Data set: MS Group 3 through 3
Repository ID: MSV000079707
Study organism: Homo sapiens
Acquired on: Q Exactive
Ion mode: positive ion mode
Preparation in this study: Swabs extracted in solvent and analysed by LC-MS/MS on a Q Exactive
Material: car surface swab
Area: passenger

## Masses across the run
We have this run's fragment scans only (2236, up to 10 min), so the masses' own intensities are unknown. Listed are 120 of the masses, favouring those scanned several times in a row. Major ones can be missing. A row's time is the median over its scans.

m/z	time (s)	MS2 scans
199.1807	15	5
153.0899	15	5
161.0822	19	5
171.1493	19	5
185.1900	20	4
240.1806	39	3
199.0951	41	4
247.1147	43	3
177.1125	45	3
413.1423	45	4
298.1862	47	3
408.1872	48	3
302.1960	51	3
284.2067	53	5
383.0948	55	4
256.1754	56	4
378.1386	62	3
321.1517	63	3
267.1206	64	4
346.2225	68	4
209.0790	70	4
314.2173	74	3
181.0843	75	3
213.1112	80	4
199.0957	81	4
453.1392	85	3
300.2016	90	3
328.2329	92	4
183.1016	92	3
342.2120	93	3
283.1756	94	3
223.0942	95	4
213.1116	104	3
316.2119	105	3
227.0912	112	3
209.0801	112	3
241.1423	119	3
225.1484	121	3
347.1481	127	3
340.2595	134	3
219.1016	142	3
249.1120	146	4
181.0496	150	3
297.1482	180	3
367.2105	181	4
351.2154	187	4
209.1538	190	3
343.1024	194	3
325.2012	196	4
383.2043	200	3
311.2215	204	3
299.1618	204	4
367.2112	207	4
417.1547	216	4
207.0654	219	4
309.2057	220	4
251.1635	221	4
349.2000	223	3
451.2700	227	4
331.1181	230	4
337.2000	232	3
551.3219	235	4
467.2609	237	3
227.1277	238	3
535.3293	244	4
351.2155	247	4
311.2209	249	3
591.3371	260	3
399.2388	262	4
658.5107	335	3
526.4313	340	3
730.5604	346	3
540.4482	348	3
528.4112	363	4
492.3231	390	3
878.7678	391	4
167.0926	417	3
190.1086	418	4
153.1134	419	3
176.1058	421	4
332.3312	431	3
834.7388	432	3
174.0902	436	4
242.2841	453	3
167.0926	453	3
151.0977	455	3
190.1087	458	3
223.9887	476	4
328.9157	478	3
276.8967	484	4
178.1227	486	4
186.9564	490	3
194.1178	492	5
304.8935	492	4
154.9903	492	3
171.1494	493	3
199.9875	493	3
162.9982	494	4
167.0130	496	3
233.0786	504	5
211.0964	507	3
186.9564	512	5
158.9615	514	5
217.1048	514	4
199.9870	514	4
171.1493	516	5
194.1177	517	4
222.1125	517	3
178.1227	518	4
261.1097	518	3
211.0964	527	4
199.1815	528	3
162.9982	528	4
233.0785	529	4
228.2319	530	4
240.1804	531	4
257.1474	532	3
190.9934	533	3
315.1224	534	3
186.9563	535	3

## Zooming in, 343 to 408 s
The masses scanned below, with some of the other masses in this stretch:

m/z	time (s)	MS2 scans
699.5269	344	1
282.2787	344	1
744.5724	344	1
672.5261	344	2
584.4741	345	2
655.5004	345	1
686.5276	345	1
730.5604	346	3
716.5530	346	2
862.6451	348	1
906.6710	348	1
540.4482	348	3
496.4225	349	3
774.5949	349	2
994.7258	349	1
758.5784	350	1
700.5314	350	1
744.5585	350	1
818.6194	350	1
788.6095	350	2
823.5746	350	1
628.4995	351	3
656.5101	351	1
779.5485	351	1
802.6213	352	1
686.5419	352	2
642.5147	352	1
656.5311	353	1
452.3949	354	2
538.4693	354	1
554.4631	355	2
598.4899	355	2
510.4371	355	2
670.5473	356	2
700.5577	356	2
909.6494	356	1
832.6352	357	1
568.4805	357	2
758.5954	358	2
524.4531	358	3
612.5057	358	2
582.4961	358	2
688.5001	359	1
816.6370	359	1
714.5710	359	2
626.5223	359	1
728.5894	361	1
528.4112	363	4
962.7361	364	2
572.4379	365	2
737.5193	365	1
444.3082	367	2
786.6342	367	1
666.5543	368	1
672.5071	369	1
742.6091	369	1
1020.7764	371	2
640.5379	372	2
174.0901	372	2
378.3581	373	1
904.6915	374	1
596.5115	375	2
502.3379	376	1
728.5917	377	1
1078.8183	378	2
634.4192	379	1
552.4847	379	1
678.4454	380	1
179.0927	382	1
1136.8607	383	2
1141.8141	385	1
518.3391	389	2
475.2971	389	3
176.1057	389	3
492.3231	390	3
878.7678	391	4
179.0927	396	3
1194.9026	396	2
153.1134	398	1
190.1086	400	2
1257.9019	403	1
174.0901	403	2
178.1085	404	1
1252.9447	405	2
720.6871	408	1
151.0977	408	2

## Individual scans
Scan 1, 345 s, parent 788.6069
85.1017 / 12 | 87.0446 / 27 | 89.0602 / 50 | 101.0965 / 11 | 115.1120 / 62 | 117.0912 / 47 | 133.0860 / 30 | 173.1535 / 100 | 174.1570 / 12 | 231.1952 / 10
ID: C40H86NO13+; most likely C40H82O13 as [M+NH4]+. No structure assigned. This scan alone may not settle the call. Estimated probability 0.75.
Peak assignments: 231.1952 = C13H27O3+; 173.1535 = C10H21O2+; 117.0912 = C6H13O2+; 115.1120 = C7H15O+; 101.0965 = C6H13O+; 89.0602 = C4H9O2+; 87.0446 = C4H7O2+; 85.1017 = C6H13+
Possible structures for C40H82O13 [M+NH4]+ (probability): CCCCCCCCCCCCCCCCOCCOCCOCCOCCOCCOCCOCCOCCOCCOCCOCCOCCO 0.28; CCCCCCCCC(CCCCCC)COCCOCCOCCOCCOCCOCCOCCOCCOCCOCCOCCOCCO 0.04; CCCCCCCCCCCCC(CC)COCCOCCOCCOCCOCCOCCOCCOCCOCCOCCOCCOCCO 0.03; something else 0.65

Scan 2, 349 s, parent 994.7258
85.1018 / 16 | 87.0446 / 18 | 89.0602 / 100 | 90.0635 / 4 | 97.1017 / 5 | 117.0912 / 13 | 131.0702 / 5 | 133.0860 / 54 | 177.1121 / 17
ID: C49H104NO18+; most likely C49H100O18 as [M+NH4]+. No structure assigned. Estimated probability 0.82.
Peak assignments: 177.1121 = C8H17O4+; 131.0702 = C6H11O3+; 117.0912 = C6H13O2+; 97.1017 = C7H13+; 89.0602 = C4H9O2+; 87.0446 = C4H7O2+; 85.1018 = C6H13+
Possible structures for C49H100O18 [M+NH4]+ (probability): CCCCCCCCCCCCCCCOCCOCCOCCOCCOCCOCCOCCOCCOCCOCCOCCOCCOCCOCCOCCOCCOCCO 0.44; something else 0.56

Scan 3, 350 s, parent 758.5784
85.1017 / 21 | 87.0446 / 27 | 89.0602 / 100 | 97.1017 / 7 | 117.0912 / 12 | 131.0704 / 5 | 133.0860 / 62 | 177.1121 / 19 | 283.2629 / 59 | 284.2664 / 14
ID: Tentative formulas, best first: C42H80NO10+ 0.77. The first would be C42H79NO10 as [M+H]+. If C42H80NO10+: assigned product ions: 283.2629 C18H35O2+, 131.0704 C6H11O3+, 117.0912 C6H13O2+, 97.1017 C7H13+, 87.0446 C4H7O2+, 85.1017 C6H13+. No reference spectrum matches.

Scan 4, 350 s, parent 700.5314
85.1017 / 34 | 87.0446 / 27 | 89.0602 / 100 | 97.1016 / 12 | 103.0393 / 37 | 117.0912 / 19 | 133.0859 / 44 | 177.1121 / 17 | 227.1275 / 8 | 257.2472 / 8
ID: Low-mass fragments fit 117.0912 C6H13O2+, 103.0393 C4H7O3+, 97.1016 C7H13+, 89.0602 C4H9O2+, 87.0446 C4H7O2+, 85.1017 C6H13+. Commonly read as 89.0602 (polyethylene glycol unit), though other structures fit. No confident formula. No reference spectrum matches.

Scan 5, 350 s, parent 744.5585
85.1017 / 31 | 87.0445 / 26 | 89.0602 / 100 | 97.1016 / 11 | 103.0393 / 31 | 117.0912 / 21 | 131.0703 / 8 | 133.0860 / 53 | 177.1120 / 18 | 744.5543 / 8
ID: Low-mass fragments fit 131.0703 C6H11O3+, 117.0912 C6H13O2+, 103.0393 C4H7O3+, 97.1016 C7H13+, 89.0602 C4H9O2+, 87.0445 C4H7O2+, 85.1017 C6H13+. Commonly read as 89.0602 (polyethylene glycol unit), though other structures fit. Tentative formulas, best first: C41H78NO10+ 0.12. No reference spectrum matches.

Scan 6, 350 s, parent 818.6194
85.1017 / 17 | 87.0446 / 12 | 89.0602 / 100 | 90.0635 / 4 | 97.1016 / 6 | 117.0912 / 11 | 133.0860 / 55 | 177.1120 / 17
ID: [M+NH4]+ of C41H84O14; a weak lead is CCCCCCCCCCCCCCCOCCOCCOCCOCCOCCOCCOCCOCCOCCOCCOCCOCCOCCO or something close to it. Estimated probability 0.50.
Peak assignments: 177.1120 = C8H17O4+; 117.0912 = C6H13O2+; 97.1016 = C7H13+; 89.0602 = C4H9O2+; 87.0446 = C4H7O2+; 85.1017 = C6H13+

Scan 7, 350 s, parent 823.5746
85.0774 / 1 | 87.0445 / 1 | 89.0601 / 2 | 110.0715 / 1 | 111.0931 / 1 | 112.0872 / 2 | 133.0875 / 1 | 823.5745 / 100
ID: Comes out with scan 6, and together they fit one molecule, C41H84O14, as [M+NH4]+ there and [M+Na]+ here. So this ion is probably C41H84NaO14+.

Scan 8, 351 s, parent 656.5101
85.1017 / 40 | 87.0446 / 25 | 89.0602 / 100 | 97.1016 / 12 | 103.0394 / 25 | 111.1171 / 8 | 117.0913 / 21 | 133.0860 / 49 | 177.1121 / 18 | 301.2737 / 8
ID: Tentative composition C37H70NO8+. The call may need more than this one scan. Estimated probability 0.54.
Peak assignments: 301.2737 = C18H37O3+; 117.0913 = C6H13O2+; 111.1171 = C8H15+; 103.0394 = C4H7O3+; 97.1016 = C7H13+; 87.0446 = C4H7O2+; 85.1017 = C6H13+

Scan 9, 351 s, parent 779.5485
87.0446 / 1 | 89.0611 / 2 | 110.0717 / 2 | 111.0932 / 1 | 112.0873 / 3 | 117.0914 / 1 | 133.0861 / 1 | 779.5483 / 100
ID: Composition C39H80NaO13+; not identified further. This ion alone may not settle the call.

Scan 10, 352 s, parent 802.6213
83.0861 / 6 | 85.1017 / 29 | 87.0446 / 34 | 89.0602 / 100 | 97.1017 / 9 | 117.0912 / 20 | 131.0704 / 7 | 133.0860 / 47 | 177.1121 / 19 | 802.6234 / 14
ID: [M+NH4]+ of C41H84O13; a weak lead is CCCCCCCCCCCCCCCCCOCCOCCOCCOCCOCCOCCOCCOCCOCCOCCOCCOCCO or something close to it. Estimated probability 0.52. Likely class: Organooxygen compounds.
Peak assignments: 802.6234 = C41H88NO13+ precursor; 177.1121 = C8H17O4+; 131.0704 = C6H11O3+; 117.0912 = C6H13O2+; 97.1017 = C7H13+; 89.0602 = C4H9O2+; 87.0446 = C4H7O2+; 85.1017 = C6H13+; 83.0861 = C6H11+

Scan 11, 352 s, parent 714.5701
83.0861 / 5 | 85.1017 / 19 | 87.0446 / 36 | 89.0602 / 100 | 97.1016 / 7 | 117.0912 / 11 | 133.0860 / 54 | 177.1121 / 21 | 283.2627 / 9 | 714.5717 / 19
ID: [M+NH4]+ of C37H76O11; a weak lead is CCCCCCCCCCCCCCCCCOCCOCCOCCOCCOCCOCCOCCOCCOCCOCCO or something close to it. Estimated probability 0.51. Likely class: Organooxygen compounds.
Peak assignments: 714.5717 = C37H80NO11+ precursor; 283.2627 = C18H35O2+; 117.0912 = C6H13O2+; 97.1016 = C7H13+; 87.0446 = C4H7O2+; 85.1017 = C6H13+; 83.0861 = C6H11+
Possible structures for C37H76O11 [M+NH4]+ (probability): CCCCCCCCCCCCCCCCCOCCOCCOCCOCCOCCOCCOCCOCCOCCOCCO 0.38; CCCCCCCCCCCCCCCOCCOCCOCCOCCOCCOCCOCCOCCOCCOCCOCC 0.07; something else 0.55

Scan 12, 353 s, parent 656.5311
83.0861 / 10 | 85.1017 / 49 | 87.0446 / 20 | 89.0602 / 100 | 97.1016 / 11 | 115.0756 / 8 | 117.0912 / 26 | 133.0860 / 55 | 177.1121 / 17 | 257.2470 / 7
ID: [M+NH4]+ of C34H70O10; a weak lead is CCCCCCCCCCCCCCCCOCCOCCOCCOCCOCCOCCOCCOCCOCCO or something close to it. Estimated probability 0.52. Likely class: Organooxygen compounds.
Peak assignments: 257.2470 = C16H33O2+; 117.0912 = C6H13O2+; 115.0756 = C6H11O2+; 97.1016 = C7H13+; 87.0446 = C4H7O2+; 85.1017 = C6H13+; 83.0861 = C6H11+

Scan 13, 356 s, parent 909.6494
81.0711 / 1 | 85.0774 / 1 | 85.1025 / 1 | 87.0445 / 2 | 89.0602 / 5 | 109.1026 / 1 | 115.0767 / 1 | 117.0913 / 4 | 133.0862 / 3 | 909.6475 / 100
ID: C46H94NaO15+; most likely C46H94O15 as [M+Na]+. No structure assigned. This ion alone may not settle the call. Estimated probability 0.79.
Peak assignments: 909.6475 = C46H94NaO15+ precursor; 117.0913 = C6H13O2+; 89.0602 = C4H9O2+; 87.0445 = C4H7O2+

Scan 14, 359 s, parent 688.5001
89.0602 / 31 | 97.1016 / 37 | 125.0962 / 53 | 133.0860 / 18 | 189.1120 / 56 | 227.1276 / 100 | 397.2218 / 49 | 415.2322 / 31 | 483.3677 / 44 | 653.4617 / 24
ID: Tentative composition C37H70NO10+.
Peak assignments: 653.4617 = C37H65O9+ (loss of H2O + NH3); 483.3677 = C28H51O6+; 415.2322 = C21H35O8+; 227.1276 = C12H19O4+; 189.1120 = C9H17O4+; 125.0962 = C8H13O+; 97.1016 = C7H13+

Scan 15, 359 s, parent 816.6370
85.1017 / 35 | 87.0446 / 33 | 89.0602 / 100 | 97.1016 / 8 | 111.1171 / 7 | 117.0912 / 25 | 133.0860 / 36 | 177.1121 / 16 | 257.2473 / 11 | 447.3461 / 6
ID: [M+NH4]+ of C42H86O13; a weak lead is CCCCCCCCCCCCCOCCOCCOCCOCCOCCOCCOCCOCCOCCOCCOCCOCCOCCCCC or something close to it. Estimated probability 0.52. Likely class: Organooxygen compounds.
Peak assignments: 447.3461 = C28H47O4+; 257.2473 = C16H33O2+; 177.1121 = C8H17O4+; 117.0912 = C6H13O2+; 111.1171 = C8H15+; 97.1016 = C7H13+; 89.0602 = C4H9O2+; 87.0446 = C4H7O2+; 85.1017 = C6H13+

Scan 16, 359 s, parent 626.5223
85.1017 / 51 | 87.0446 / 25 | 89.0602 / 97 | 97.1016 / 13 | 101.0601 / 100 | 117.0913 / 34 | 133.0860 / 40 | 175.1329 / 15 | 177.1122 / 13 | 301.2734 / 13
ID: Tentative composition C33H72NO9+. This scan alone may not settle the call. Estimated probability 0.73.
Peak assignments: 301.2734 = C18H37O3+; 175.1329 = C9H19O3+; 117.0913 = C6H13O2+; 101.0601 = C5H9O2+; 97.1016 = C7H13+; 87.0446 = C4H7O2+; 85.1017 = C6H13+
Possible structures for C33H68O9 [M+NH4]+ (probability): CCCCCCCCCCCCCCCCCOCCOCCOCCOCCOCCOCCOCCOCCO 0.28; something else 0.72

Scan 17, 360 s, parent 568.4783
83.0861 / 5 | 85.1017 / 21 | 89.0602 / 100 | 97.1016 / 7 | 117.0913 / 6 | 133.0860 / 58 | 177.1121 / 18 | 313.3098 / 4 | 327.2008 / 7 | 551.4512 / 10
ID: [M+NH4]+ of C30H62O8; a weak lead is CCCCCCCCCCCCCCCCOCCOCCOCCOCCOCCOCCOCCO or something close to it. Estimated probability 0.70. Likely class: Organooxygen compounds.
Peak assignments: 551.4512 = C30H63O8+ (loss of NH3); 327.2008 = C14H31O8+; 117.0913 = C6H13O2+; 97.1016 = C7H13+; 85.1017 = C6H13+; 83.0861 = C6H11+

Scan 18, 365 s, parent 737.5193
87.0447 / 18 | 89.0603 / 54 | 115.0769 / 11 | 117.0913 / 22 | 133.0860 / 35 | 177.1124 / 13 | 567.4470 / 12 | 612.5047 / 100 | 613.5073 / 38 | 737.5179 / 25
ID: Low-mass fragments fit 117.0913 C6H13O2+, 89.0603 C4H9O2+, 87.0447 C4H7O2+. Commonly read as 89.0603 (polyethylene glycol unit), though other structures fit. No confident formula. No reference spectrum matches.

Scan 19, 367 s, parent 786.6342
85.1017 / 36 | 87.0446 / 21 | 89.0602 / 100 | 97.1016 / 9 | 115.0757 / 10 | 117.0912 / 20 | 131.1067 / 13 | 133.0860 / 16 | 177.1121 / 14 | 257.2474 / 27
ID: [M+NH4]+ of C41H84O12; a weak lead is CCCCCCCCCCCCCCOCC(C)OCC(C)OCC(C)OCC(C)OCC(C)OCCOCCOCCOCCOCCOCCO or something close to it. Estimated probability 0.51. Likely class: Organooxygen compounds.
Peak assignments: 257.2474 = C16H33O2+; 131.1067 = C7H15O2+; 117.0912 = C6H13O2+; 115.0757 = C6H11O2+; 97.1016 = C7H13+; 87.0446 = C4H7O2+; 85.1017 = C6H13+
Possible structures for C41H84O12 [M+NH4]+ (probability): CCCCCCCCCCCCCCOCC(C)OCC(C)OCC(C)OCC(C)OCC(C)OCCOCCOCCOCCOCCOCCO 0.12; something else 0.88

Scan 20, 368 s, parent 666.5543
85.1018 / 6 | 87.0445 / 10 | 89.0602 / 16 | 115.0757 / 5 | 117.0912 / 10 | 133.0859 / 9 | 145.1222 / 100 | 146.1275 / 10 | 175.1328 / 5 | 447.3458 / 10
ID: Low-mass fragments fit 145.1222 C8H17O2+, 117.0912 C6H13O2+, 115.0757 C6H11O2+, 89.0602 C4H9O2+, 87.0445 C4H7O2+, 85.1018 C6H13+. Commonly read as 89.0602 (polyethylene glycol unit), though other structures fit. No confident formula. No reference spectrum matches.

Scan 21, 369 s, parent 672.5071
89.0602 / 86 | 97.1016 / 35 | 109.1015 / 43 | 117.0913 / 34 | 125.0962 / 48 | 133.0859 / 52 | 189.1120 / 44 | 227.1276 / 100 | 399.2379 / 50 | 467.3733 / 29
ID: Tentative composition C37H70NO9+.
Peak assignments: 467.3733 = C28H51O5+; 399.2379 = C21H35O7+; 227.1276 = C12H19O4+; 189.1120 = C9H17O4+; 125.0962 = C8H13O+; 117.0913 = C6H13O2+; 109.1015 = C8H13+; 97.1016 = C7H13+

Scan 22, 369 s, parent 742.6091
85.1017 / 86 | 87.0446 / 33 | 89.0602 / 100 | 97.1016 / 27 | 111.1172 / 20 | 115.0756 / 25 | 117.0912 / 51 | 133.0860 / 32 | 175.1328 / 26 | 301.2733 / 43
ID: Low-mass fragments fit 117.0912 C6H13O2+, 115.0756 C6H11O2+, 111.1172 C8H15+, 97.1016 C7H13+, 89.0602 C4H9O2+, 87.0446 C4H7O2+, 85.1017 C6H13+. Commonly read as 89.0602 (polyethylene glycol unit), though other structures fit. No confident formula. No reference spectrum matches.

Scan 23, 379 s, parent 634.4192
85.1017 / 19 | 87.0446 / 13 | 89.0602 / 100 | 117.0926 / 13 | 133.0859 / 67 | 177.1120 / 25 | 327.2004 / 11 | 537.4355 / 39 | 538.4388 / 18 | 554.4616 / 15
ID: C29H64NO11S+; most likely C29H60O11S as [M+NH4]+. No structure assigned. Estimated probability 0.86.
Peak assignments: 537.4355 = C29H61O8+ (loss of H3NO3S); 177.1120 = C8H17O4+; 89.0602 = C4H9O2+; 87.0446 = C4H7O2+; 85.1017 = C6H13+
Possible structures for C29H60O11S [M+NH4]+ (probability): CCCCCCCCCCCCCCCOCCOCCOCCOCCOCCOCCOCCOS(=O)(=O)O (in silico) 0.15; something else 0.85

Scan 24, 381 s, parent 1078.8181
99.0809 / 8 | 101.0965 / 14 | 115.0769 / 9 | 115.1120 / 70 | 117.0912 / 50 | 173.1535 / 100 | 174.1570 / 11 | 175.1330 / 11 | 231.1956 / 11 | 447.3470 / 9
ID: Low-mass fragments fit 117.0912 C6H13O2+, 115.1120 C7H15O+, 101.0965 C6H13O+, 99.0809 C6H11O+. No confident formula. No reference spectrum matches.

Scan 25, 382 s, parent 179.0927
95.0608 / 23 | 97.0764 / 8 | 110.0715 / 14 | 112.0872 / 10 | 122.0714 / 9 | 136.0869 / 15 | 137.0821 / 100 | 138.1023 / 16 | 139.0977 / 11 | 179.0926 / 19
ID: C8H11N4O+; most likely C8H10N4O as [M+H]+. No structure assigned. Estimated probability 0.84.
Peak assignments: 179.0926 = C8H11N4O+ precursor; 137.0821 = C6H9N4+ (loss of C2H2O); 136.0869 = C7H10N3+ (loss of HNCO); 122.0714 = C6H8N3+ (loss of C2H3NO); 112.0872 = C5H10N3+ (loss of C3HNO); 110.0715 = C5H8N3+ (loss of C3H3NO); 97.0764 = C5H9N2+ (loss of C3H2N2O); 95.0608 = C5H7N2+ (loss of C3H4N2O)

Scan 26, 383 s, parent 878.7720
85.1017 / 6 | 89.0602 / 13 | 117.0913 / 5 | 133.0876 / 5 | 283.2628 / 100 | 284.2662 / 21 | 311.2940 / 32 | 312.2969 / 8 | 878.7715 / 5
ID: Low-mass fragments fit 89.0602 C4H9O2+, 85.1017 C6H13+. No confident formula. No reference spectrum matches.

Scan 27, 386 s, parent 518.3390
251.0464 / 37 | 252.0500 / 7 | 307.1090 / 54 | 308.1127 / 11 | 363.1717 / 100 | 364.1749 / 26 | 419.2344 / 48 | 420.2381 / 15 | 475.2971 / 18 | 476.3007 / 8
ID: Tentative composition C30H49NO4P+. Estimated probability 0.70.
Peak assignments: 475.2971 = C28H44O4P+ (loss of C2H5N); 419.2344 = C24H36O4P+ (loss of C6H13N); 363.1717 = C20H28O4P+; 307.1090 = C16H20O4P+; 251.0464 = C12H12O4P+

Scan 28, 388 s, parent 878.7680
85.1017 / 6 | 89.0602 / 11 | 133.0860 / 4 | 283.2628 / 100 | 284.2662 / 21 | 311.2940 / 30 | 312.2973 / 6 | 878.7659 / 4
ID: Low-mass fragments fit 89.0602 C4H9O2+, 85.1017 C6H13+. No confident formula. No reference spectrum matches.

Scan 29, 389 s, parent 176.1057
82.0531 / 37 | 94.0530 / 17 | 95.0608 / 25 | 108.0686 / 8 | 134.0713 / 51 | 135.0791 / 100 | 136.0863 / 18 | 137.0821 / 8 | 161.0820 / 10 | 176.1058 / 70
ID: Low-mass fragments fit 137.0821 C6H9N4+, 136.0863 C7H10N3+, 134.0713 C7H8N3+. No confident formula. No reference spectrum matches.

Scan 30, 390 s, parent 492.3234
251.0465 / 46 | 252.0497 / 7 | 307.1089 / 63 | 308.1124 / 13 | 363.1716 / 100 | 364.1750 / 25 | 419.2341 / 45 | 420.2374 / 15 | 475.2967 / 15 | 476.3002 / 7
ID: Tentatively bis(2,4-ditert-butylphenyl) hydrogen phosphate, CC(C)(C)c1ccc(OP(=O)(O)Oc2ccc(C(C)(C)C)cc2C(C)(C)C)c(C(C)(C)C)c1 (C28H43O4P, [M+NH4]+). Estimated probability 0.64. Likely class: Organic phosphoric acids and derivatives.
Peak assignments: 475.2967 = C28H44O4P+ (loss of NH3); 419.2341 = C24H36O4P+ (loss of C4H11N); 363.1716 = C20H28O4P+; 307.1089 = C16H20O4P+; 251.0465 = C12H12O4P+
Possible structures for C28H43O4P [M+NH4]+ (probability): bis(2,4-ditert-butylphenyl) hydrogen phosphate, CC(C)(C)c1ccc(OP(=O)(O)Oc2ccc(C(C)(C)C)cc2C(C)(C)C)c(C(C)(C)C)c1 0.64; bis(2,6-ditert-butylphenyl) hydrogen phosphate, CC(C)(C)c1cccc(C(C)(C)C)c1OP(=O)(O)Oc1c(C(C)(C)C)cccc1C(C)(C)C 0.04; bis(3,5-ditert-butylphenyl) hydrogen phosphate, CC(C)(C)c1cc(OP(=O)(O)Oc2cc(C(C)(C)C)cc(C(C)(C)C)c2)cc(C(C)(C)C)c1 0.03; something else 0.29

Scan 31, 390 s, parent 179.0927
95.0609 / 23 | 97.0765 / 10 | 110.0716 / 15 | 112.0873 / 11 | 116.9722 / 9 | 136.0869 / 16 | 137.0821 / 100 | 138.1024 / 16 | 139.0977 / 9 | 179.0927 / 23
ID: C8H11N4O+; most likely C8H10N4O as [M+H]+. No structure assigned. Estimated probability 0.83.
Peak assignments: 179.0927 = C8H11N4O+ precursor; 137.0821 = C6H9N4+ (loss of C2H2O); 136.0869 = C7H10N3+ (loss of HNCO); 112.0873 = C5H10N3+ (loss of C3HNO); 110.0716 = C5H8N3+ (loss of C3H3NO); 97.0765 = C5H9N2+ (loss of C3H2N2O); 95.0609 = C5H7N2+ (loss of C3H4N2O)

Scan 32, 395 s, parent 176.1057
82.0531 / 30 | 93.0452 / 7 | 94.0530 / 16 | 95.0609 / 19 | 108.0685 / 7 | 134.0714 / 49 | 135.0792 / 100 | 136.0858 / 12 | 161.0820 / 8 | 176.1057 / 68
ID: Low-mass fragments fit 134.0714 C7H8N3+. No confident formula. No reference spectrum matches.

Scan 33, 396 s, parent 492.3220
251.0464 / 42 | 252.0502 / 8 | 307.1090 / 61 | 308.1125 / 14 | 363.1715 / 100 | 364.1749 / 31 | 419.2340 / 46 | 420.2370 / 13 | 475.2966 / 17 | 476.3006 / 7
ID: Tentatively bis(2,4-ditert-butylphenyl) hydrogen phosphate, CC(C)(C)c1ccc(OP(=O)(O)Oc2ccc(C(C)(C)C)cc2C(C)(C)C)c(C(C)(C)C)c1 (C28H43O4P, [M+NH4]+). Estimated probability 0.63. Likely class: Organic phosphoric acids and derivatives.
Peak assignments: 475.2966 = C28H44O4P+ (loss of NH3); 419.2340 = C24H36O4P+ (loss of C4H11N); 363.1715 = C20H28O4P+; 307.1090 = C16H20O4P+; 251.0464 = C12H12O4P+
Possible structures for C28H43O4P [M+NH4]+ (probability): bis(2,4-ditert-butylphenyl) hydrogen phosphate, CC(C)(C)c1ccc(OP(=O)(O)Oc2ccc(C(C)(C)C)cc2C(C)(C)C)c(C(C)(C)C)c1 0.63; bis(2,6-ditert-butylphenyl) hydrogen phosphate, CC(C)(C)c1cccc(C(C)(C)C)c1OP(=O)(O)Oc1c(C(C)(C)C)cccc1C(C)(C)C 0.04; bis(3,5-ditert-butylphenyl) hydrogen phosphate, CC(C)(C)c1cc(OP(=O)(O)Oc2cc(C(C)(C)C)cc(C(C)(C)C)c2)cc(C(C)(C)C)c1 0.03; something else 0.30

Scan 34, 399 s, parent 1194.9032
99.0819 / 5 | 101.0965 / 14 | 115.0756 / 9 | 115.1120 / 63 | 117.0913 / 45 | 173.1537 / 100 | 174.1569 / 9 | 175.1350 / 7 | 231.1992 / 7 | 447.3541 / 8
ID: Low-mass fragments fit 173.1537 C10H21O2+, 117.0913 C6H13O2+, 115.1120 C7H15O+, 115.0756 C6H11O2+, 101.0965 C6H13O+. No confident formula. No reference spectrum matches.

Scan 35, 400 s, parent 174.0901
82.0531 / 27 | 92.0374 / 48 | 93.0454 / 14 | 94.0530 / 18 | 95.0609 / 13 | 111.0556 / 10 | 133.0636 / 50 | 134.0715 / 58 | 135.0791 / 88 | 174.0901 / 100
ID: Low-mass fragments fit 134.0715 C7H8N3+, 95.0609 C5H7N2+. No confident formula. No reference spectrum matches.

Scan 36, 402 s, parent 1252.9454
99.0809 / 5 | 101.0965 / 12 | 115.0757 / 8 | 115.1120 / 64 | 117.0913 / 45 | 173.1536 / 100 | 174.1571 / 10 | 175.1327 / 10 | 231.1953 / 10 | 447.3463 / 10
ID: Low-mass fragments fit 117.0913 C6H13O2+, 115.1120 C7H15O+, 115.0757 C6H11O2+, 101.0965 C6H13O+, 99.0809 C6H11O+. No confident formula. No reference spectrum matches.

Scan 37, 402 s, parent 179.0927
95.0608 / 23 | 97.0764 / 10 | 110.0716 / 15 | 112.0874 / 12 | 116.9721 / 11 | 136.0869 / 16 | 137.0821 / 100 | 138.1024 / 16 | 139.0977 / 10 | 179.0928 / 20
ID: C8H11N4O+; most likely C8H10N4O as [M+H]+. No structure assigned. Estimated probability 0.84.
Peak assignments: 179.0928 = C8H11N4O+ precursor; 137.0821 = C6H9N4+ (loss of C2H2O); 136.0869 = C7H10N3+ (loss of HNCO); 112.0874 = C5H10N3+ (loss of C3HNO); 110.0716 = C5H8N3+ (loss of C3H3NO); 97.0764 = C5H9N2+ (loss of C3H2N2O); 95.0608 = C5H7N2+ (loss of C3H4N2O)

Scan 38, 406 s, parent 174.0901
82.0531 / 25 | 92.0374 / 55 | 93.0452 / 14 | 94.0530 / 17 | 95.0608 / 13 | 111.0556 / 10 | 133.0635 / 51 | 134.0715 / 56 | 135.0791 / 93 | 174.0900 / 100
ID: Low-mass fragments fit 134.0715 C7H8N3+. No confident formula. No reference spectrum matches.

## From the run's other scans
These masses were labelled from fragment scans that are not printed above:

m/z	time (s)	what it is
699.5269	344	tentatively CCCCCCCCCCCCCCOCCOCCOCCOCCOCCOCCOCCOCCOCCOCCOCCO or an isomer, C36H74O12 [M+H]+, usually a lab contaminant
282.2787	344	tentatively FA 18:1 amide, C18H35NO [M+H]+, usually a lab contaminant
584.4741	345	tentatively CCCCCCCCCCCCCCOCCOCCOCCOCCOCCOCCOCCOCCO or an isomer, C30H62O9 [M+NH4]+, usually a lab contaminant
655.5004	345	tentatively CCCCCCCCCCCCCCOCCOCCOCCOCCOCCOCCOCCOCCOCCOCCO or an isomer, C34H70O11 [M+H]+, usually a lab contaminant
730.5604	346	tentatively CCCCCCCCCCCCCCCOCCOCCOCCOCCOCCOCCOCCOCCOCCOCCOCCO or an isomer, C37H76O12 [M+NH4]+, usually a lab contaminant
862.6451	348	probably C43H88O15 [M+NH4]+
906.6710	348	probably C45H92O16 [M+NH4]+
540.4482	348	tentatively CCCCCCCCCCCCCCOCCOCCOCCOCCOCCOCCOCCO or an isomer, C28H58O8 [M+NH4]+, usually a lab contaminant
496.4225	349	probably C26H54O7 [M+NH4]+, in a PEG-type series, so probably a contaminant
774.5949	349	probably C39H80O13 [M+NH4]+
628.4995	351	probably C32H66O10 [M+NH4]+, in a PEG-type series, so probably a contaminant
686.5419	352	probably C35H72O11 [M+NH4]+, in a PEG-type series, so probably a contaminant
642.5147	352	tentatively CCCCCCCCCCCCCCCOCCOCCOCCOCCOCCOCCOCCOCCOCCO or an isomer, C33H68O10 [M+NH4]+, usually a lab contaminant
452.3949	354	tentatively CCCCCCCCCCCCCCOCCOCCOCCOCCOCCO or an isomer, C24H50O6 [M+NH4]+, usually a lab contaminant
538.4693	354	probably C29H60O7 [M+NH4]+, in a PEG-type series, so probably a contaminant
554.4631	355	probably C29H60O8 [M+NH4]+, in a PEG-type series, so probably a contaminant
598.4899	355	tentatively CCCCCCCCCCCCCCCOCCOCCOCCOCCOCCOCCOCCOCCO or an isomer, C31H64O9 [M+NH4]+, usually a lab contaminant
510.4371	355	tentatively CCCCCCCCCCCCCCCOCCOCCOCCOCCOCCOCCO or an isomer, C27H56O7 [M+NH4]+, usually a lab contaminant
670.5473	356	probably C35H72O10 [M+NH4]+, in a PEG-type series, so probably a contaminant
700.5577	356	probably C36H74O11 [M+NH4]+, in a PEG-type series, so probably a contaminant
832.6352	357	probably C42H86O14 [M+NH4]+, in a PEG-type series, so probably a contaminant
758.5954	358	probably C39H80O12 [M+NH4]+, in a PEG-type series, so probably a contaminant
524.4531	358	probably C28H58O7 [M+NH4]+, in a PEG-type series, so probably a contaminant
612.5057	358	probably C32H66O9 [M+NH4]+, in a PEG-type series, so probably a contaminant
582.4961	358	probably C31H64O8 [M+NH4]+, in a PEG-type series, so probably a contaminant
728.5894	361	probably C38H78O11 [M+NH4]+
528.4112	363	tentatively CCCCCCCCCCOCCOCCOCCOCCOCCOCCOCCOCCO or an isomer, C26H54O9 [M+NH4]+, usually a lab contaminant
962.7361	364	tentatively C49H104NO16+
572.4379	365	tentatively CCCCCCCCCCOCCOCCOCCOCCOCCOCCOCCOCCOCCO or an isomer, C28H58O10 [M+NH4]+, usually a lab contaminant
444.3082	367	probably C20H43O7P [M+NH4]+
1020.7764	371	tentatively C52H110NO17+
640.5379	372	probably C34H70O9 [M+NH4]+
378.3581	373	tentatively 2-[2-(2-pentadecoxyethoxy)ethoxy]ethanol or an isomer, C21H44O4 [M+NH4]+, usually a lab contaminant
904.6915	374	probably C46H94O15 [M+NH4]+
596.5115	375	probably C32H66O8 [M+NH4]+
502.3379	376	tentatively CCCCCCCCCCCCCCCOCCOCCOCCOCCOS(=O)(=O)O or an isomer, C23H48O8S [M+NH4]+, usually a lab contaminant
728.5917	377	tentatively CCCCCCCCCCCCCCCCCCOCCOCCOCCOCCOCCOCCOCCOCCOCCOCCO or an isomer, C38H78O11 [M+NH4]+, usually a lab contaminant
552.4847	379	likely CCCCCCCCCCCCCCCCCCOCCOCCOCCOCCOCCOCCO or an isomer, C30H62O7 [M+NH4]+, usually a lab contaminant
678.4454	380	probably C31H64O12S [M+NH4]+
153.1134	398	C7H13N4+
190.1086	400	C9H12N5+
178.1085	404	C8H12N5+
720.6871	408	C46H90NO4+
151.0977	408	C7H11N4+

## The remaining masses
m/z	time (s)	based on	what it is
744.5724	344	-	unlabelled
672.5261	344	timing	probably [M+NH4]+ of the molecule that gives 655.5004 (C34H70O11), usually a lab contaminant
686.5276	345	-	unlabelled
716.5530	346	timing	probably [M+NH4]+ of the molecule that gives 699.5269 (C36H74O12), usually a lab contaminant
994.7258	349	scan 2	probably C49H100O18 [M+NH4]+
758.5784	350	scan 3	unlabelled
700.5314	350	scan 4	unlabelled
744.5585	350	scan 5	unlabelled
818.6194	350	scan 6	tentatively CCCCCCCCCCCCCCCOCCOCCOCCOCCOCCOCCOCCOCCOCCOCCOCCOCCOCCO or an isomer, C41H84O14 [M+NH4]+, usually a lab contaminant
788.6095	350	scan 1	probably C40H82O13 [M+NH4]+, in a PEG-type series, so probably a contaminant
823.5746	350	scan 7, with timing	probably [M+Na]+ of the molecule that gives 818.6194 (C41H84O14), usually a lab contaminant
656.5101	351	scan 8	tentatively C37H70NO8+
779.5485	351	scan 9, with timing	probably [M+Na]+ of the molecule that gives 774.5949 (C39H80O13)
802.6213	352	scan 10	tentatively CCCCCCCCCCCCCCCCCOCCOCCOCCOCCOCCOCCOCCOCCOCCOCCOCCOCCO or an isomer, C41H84O13 [M+NH4]+, usually a lab contaminant
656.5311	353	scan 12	tentatively CCCCCCCCCCCCCCCCOCCOCCOCCOCCOCCOCCOCCOCCOCCO or an isomer, C34H70O10 [M+NH4]+, usually a lab contaminant
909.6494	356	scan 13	probably C46H94O15 [M+Na]+
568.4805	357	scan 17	tentatively CCCCCCCCCCCCCCCCOCCOCCOCCOCCOCCOCCOCCO or an isomer, C30H62O8 [M+NH4]+, usually a lab contaminant
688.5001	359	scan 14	tentatively C37H70NO10+
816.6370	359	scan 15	tentatively CCCCCCCCCCCCCOCCOCCOCCOCCOCCOCCOCCOCCOCCOCCOCCOCCOCCCCC or an isomer, C42H86O13 [M+NH4]+, usually a lab contaminant
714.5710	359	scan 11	tentatively CCCCCCCCCCCCCCCCCOCCOCCOCCOCCOCCOCCOCCOCCOCCOCCO or an isomer, C37H76O11 [M+NH4]+, usually a lab contaminant
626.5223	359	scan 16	tentatively C33H72NO9+, in a PEG-type series, so probably a contaminant
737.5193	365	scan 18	unlabelled
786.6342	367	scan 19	tentatively CCCCCCCCCCCCCCOCC(C)OCC(C)OCC(C)OCC(C)OCC(C)OCCOCCOCCOCCOCCOCCO or an isomer, C41H84O12 [M+NH4]+, usually a lab contaminant
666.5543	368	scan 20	unlabelled
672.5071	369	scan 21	tentatively C37H70NO9+
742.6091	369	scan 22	unlabelled
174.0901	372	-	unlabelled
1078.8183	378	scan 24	unlabelled
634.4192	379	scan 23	probably C29H60O11S [M+NH4]+
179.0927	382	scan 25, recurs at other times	probably C8H10N4O [M+H]+ (perhaps background, or a peak's tail)
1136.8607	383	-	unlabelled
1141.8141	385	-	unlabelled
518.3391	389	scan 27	tentatively C30H49NO4P+
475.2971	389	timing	probably [M+H]+ of the molecule that gives 492.3231 (C28H43O4P), usually a lab contaminant
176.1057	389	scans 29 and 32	unlabelled
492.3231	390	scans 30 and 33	tentatively bis(2,4-ditert-butylphenyl) hydrogen phosphate, C28H43O4P [M+NH4]+, usually a lab contaminant
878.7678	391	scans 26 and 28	unlabelled
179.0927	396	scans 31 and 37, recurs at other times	probably C8H10N4O [M+H]+ (perhaps background, or a peak's tail)
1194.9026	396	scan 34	unlabelled
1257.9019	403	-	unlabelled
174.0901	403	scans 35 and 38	unlabelled
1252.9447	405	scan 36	unlabelled

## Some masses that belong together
- At 344 s, 2 masses probably come from one molecule, tentatively CCCCCCCCCCCCCCOCCOCCOCCOCCOCCOCCOCCOCCOCCOCCOCCO or an isomer (C36H74O12), usually a lab contaminant: 699.5269 [M+H]+ and 716.5530 [M+NH4]+.
- At 345 s, 2 masses probably come from one molecule, tentatively CCCCCCCCCCCCCCOCCOCCOCCOCCOCCOCCOCCOCCOCCOCCO or an isomer (C34H70O11), usually a lab contaminant: 655.5004 [M+H]+ and 672.5261 [M+NH4]+.
- At 349 s, 2 masses probably come from one molecule, C39H80O13: 774.5949 [M+NH4]+ and 779.5485 [M+Na]+.
- At 350 s, 2 masses probably come from one molecule, tentatively CCCCCCCCCCCCCCCOCCOCCOCCOCCOCCOCCOCCOCCOCCOCCOCCOCCOCCO or an isomer (C41H84O14), usually a lab contaminant: 818.6194 [M+NH4]+ and 823.5746 [M+Na]+.
- At 390 s, 2 masses probably come from one molecule, tentatively bis(2,4-ditert-butylphenyl) hydrogen phosphate (C28H43O4P), usually a lab contaminant: 492.3231 [M+NH4]+ and 475.2971 [M+H]+.